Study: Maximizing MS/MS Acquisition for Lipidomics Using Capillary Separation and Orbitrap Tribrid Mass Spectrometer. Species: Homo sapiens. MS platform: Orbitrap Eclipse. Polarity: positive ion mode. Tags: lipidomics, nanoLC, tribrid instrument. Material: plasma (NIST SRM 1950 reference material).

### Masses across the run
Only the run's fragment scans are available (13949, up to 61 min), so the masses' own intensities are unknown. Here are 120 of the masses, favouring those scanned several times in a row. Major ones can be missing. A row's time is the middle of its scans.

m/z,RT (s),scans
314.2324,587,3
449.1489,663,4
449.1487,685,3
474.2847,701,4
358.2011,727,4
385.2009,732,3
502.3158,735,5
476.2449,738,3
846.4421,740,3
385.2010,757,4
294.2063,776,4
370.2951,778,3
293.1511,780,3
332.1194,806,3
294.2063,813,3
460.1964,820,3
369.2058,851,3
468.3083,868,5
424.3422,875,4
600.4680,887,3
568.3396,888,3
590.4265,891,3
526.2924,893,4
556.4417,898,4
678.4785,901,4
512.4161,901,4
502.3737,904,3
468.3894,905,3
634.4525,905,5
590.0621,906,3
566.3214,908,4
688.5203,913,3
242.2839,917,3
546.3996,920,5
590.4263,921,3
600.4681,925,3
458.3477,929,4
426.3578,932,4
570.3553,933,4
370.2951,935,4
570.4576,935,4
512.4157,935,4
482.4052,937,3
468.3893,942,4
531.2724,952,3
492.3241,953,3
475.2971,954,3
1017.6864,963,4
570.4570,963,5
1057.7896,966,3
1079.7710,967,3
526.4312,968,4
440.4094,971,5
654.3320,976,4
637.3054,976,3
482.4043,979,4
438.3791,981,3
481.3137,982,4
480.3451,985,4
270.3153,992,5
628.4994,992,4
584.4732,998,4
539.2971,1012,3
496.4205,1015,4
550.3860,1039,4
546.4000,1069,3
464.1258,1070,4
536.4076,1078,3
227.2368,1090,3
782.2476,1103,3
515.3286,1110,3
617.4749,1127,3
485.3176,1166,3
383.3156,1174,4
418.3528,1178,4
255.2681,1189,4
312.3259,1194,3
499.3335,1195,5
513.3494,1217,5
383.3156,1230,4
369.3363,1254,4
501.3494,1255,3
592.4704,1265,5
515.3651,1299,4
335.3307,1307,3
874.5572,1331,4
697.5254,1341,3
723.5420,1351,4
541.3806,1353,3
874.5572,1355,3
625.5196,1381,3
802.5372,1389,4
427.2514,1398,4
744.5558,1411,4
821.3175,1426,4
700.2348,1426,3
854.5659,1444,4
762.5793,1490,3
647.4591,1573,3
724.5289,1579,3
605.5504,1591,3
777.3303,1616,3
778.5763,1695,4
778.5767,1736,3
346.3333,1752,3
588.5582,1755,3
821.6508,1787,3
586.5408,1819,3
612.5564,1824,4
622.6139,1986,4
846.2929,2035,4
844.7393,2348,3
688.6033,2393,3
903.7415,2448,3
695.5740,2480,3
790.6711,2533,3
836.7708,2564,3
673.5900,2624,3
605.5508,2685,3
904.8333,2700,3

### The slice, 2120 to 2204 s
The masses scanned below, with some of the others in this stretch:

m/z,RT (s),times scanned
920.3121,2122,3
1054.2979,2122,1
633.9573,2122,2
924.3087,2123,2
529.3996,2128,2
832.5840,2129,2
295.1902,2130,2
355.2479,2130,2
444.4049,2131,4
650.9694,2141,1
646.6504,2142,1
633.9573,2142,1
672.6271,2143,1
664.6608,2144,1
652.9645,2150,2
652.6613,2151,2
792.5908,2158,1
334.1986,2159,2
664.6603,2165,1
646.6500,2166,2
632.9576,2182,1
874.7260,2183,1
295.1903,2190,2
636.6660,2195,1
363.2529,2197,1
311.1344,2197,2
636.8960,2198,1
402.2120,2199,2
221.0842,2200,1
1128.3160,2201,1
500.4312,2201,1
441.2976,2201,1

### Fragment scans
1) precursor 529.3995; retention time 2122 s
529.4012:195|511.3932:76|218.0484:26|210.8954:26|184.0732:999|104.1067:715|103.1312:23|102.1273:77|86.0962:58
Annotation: Fragments with one fitting formula: 104.1067 C5H14NO+, 102.1273 C6H16N+, 86.0962 C5H12N+. Often a marker: 104.1067 (choline); isomers are possible. No formula scored well. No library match.

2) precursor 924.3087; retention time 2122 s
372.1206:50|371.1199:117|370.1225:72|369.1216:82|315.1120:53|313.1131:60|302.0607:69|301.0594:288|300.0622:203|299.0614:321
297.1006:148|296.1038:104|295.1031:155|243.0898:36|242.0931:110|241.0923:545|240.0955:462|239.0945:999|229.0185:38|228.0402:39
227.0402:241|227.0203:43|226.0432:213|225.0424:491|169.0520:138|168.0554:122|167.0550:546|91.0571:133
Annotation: Likely siloxane background ion. A better scan would help confirm this. Confidence 0.93.

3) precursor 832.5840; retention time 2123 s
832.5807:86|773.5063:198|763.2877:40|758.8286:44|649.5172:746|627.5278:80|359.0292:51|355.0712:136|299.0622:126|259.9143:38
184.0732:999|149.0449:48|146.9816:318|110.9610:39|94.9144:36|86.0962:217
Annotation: Ion formula C46H84NNaO8P+; adduct and structure open. A better scan would help confirm this. Confidence 0.91.
Peak formulas, by exact mass: m/z 86.0962 C5H12N+; m/z 146.9816 C2H5NaO4P+; m/z 149.0449 C5H9O5+; m/z 773.5063 C43H75NaO8P+ (C3H9N lost); m/z 832.5807 precursor

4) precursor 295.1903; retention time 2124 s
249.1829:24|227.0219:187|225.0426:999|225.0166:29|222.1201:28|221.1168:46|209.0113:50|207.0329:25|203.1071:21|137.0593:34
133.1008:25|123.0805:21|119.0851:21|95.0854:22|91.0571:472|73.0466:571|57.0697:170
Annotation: Likely siloxane background ion. Confidence 0.95.

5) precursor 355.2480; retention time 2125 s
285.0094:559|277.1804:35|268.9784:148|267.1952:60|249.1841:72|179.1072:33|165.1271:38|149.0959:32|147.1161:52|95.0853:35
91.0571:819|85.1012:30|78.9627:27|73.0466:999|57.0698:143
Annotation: Likely siloxane background ion. Confidence 0.95.

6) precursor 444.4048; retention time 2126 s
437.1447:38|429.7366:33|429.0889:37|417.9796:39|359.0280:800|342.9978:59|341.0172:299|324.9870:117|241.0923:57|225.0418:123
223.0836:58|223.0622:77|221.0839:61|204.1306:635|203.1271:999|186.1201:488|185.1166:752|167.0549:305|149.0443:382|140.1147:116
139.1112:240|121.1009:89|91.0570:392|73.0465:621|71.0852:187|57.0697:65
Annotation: Ion C26H54NO4+, likely [M+NH4]+ of C26H50O4; structure open. Some main peaks are unassigned, so the spectrum may be mixed.

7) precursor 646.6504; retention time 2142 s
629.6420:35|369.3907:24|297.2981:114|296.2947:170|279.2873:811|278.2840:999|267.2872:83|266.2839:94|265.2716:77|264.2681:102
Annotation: Ion C43H84NO2+, likely [M+H-H2O]+ of C43H85NO3; structure open. Confidence 0.96.
Peak formulas, by exact mass: m/z 264.2681 C18H34N+; m/z 266.2839 C18H36N+; m/z 278.2840 C19H36N+; m/z 296.2947 C19H38NO+

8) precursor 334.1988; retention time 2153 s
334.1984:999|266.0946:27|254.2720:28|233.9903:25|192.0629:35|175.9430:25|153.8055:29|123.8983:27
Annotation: Best ion formula, uncertain: C17H29NNaO4+. Another ion of the same compound would help confirm this.

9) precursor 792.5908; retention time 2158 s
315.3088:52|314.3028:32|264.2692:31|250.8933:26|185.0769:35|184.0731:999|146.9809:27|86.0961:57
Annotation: Lipid PC O-38:6 (C46H82NO7P, [M+H]+); chains and positions are not fixed. Confidence 0.93.
Peak formulas, by exact mass: m/z 86.0961 C5H12N+; m/z 184.0731 C5H15NO4P+

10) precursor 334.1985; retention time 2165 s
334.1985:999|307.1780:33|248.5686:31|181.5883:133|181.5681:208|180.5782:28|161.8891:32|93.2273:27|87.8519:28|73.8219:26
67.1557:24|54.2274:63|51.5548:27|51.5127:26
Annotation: Best ion formula, uncertain: C17H29NNaO4+. Another ion of the same compound would help confirm this.

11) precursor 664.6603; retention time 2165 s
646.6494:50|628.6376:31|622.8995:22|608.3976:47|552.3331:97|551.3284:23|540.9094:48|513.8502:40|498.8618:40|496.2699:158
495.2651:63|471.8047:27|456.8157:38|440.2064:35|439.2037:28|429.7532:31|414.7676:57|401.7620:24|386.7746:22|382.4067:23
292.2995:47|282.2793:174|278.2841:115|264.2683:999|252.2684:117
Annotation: Level 3: Cer 18:1;O2/25:0 | C43H85NO3 | [M+H]+.
Peak formulas, by exact mass: m/z 252.2684 C17H34N+; m/z 264.2683 C18H34N+; m/z 278.2841 C19H36N+; m/z 282.2793 C18H36NO+; m/z 292.2995 C20H38N+; m/z 646.6494 C43H84NO2+ (H2O lost)

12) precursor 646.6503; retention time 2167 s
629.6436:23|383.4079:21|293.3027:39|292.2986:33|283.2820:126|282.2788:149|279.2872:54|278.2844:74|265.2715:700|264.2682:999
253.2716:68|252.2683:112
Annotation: Appears at about the same time as scan 11, and together they fit one molecule, C43H85NO3, as [M+H]+ there and [M+H-H2O]+ here. ceramide; Cer 18:1;O2/25:0; C43H85NO3; [M+H-H2O]+. Double-bond positions are not determined.
Peak formulas, by exact mass: m/z 252.2683 C17H34N+; m/z 264.2682 C18H34N+; m/z 278.2844 C19H36N+; m/z 282.2788 C18H36NO+

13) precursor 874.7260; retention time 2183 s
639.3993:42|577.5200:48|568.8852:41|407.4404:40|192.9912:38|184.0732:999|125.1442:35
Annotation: [M+H]+ of PC 42:0, C50H100NO8P (rule-based lipid annotation). Only the total of carbons and double bonds is known.
Peak formulas, by exact mass: m/z 184.0732 C5H15NO4P+

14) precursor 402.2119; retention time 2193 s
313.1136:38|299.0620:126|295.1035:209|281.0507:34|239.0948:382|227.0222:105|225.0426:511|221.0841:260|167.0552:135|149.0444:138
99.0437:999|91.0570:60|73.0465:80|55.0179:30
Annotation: Likely siloxane background ion. Confidence 0.95.

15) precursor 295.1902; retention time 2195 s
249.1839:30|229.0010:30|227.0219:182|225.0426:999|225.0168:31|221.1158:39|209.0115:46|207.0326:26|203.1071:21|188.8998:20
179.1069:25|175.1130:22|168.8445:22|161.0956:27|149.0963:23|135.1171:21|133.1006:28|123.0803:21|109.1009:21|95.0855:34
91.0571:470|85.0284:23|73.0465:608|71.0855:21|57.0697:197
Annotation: Likely siloxane background ion. Confidence 0.95.

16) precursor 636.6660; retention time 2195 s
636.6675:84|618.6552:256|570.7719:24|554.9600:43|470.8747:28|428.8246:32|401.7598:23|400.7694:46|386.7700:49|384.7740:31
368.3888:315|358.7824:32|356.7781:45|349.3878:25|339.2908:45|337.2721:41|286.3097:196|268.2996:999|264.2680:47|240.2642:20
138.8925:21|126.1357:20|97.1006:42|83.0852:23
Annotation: Ion C42H86NO2+, likely [M+H]+ of C42H85NO2; structure open. Confidence 0.95.
Chance of each structure for C42H85NO2 [M+H]+: N-[(2S,3R)-3-hydroxyoctadecan-2-yl]tetracosanamide, CCCCCCCCCCCCCCCCCCCCCCCC(=O)NC(C)C(O)CCCCCCCCCCCCCCC: 52%; N-(1-hydroxyoctadecan-2-yl)tetracosanamide, CCCCCCCCCCCCCCCCCCCCCCCC(=O)NC(CO)CCCCCCCCCCCCCCCC: 5%; not listed: 43%
Peak formulas, by exact mass: m/z 97.1006 C7H13+; m/z 264.2680 C18H34N+; m/z 268.2996 C18H38N+; m/z 286.3097 C18H40NO+; m/z 368.3888 C24H50NO+; m/z 618.6552 C42H84NO+ (H2O lost); m/z 636.6675 precursor

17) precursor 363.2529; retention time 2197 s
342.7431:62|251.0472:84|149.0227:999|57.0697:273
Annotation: Ion C22H35O4+, likely [M+H]+ of C22H34O4; structure open. Confidence 0.83. Class: Benzene and substituted derivatives.
Peak formulas, by exact mass: m/z 57.0697 C4H9+; m/z 149.0227 C8H5O3+

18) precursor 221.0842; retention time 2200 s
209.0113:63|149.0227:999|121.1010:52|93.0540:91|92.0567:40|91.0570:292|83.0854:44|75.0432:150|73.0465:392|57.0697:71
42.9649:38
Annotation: Fragments with one fitting formula: 93.0540 C3H9O3+, 57.0697 C4H9+. No formula scored well. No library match.

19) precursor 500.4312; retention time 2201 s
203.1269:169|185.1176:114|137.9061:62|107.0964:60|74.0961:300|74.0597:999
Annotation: Tentative formulas, best first: C29H58NO5+ 0.80. If C29H58NO5+: peaks explained: 203.1269 C10H19O4+, 185.1176 C10H17O3+, 74.0961 C4H12N+, 74.0597 C3H8NO+. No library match.

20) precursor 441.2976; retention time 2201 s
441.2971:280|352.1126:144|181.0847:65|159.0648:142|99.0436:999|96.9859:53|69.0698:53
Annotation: Best ion formula, uncertain: C26H42NaO4+. Another ion of the same compound would help confirm this. Confidence 0.77.
Peak formulas, by exact mass: m/z 69.0698 C5H9+; m/z 99.0436 C5H7O2+; m/z 159.0648 C7H11O4+; m/z 181.0847 C10H13O3+; m/z 441.2971 precursor

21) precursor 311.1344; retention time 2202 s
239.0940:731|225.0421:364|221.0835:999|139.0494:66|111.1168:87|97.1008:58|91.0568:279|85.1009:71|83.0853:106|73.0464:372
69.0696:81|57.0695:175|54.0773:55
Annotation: Likely siloxane background ion. Confidence 0.95.

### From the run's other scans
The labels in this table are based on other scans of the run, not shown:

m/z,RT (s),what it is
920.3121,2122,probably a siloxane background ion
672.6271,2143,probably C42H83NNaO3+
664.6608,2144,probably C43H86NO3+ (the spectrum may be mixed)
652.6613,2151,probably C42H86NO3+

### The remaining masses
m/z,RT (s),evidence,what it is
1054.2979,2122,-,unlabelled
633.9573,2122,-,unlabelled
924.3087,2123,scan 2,probably a siloxane background ion
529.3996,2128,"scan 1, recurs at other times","unlabelled (perhaps background, or a peak's tail)"
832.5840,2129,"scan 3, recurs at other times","probably C46H84NNaO8P+ (perhaps background, or a peak's tail)"
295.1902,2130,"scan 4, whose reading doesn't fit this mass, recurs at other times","unlabelled (perhaps background, or a peak's tail)"
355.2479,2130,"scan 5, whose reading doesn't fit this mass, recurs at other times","unlabelled (perhaps background, or a peak's tail)"
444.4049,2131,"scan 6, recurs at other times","probably C26H50O4 [M+NH4]+ (the spectrum may be mixed) (perhaps background, or a peak's tail)"
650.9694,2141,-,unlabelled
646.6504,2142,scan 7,probably C43H85NO3 [M+H-H2O]+
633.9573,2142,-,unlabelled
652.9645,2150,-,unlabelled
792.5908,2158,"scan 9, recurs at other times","PC O-38:6, C46H82NO7P [M+H]+ (perhaps background, or a peak's tail)"
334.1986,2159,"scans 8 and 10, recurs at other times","tentatively C17H29NNaO4+ (perhaps background, or a peak's tail)"
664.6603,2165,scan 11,"Cer 18:1;O2/25:0, C43H85NO3 [M+H]+"
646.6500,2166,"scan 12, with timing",probably [M+H-H2O]+ of the molecule that gives 664.6603 (Cer 18:1;O2/25:0)
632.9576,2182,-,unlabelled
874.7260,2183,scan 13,"PC 42:0, C50H100NO8P [M+H]+"
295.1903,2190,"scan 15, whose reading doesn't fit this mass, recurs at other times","unlabelled (perhaps background, or a peak's tail)"
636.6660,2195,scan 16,probably C42H85NO2 [M+H]+
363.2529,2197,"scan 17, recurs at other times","probably C22H34O4 [M+H]+ (perhaps background, or a peak's tail)"
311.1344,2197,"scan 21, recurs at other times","probably a siloxane background ion (perhaps background, or a peak's tail)"
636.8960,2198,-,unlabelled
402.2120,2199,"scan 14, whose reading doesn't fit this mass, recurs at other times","unlabelled (perhaps background, or a peak's tail)"
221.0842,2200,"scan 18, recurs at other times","unlabelled (perhaps background, or a peak's tail)"
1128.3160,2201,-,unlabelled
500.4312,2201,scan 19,unlabelled
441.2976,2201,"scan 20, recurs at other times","tentatively C26H42NaO4+ (perhaps background, or a peak's tail)"

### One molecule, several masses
- At 2165 s, 2 masses probably come from one molecule, Cer 18:1;O2/25:0 (C43H85NO3): 664.6603 [M+H]+ and 646.6500 [M+H-H2O]+.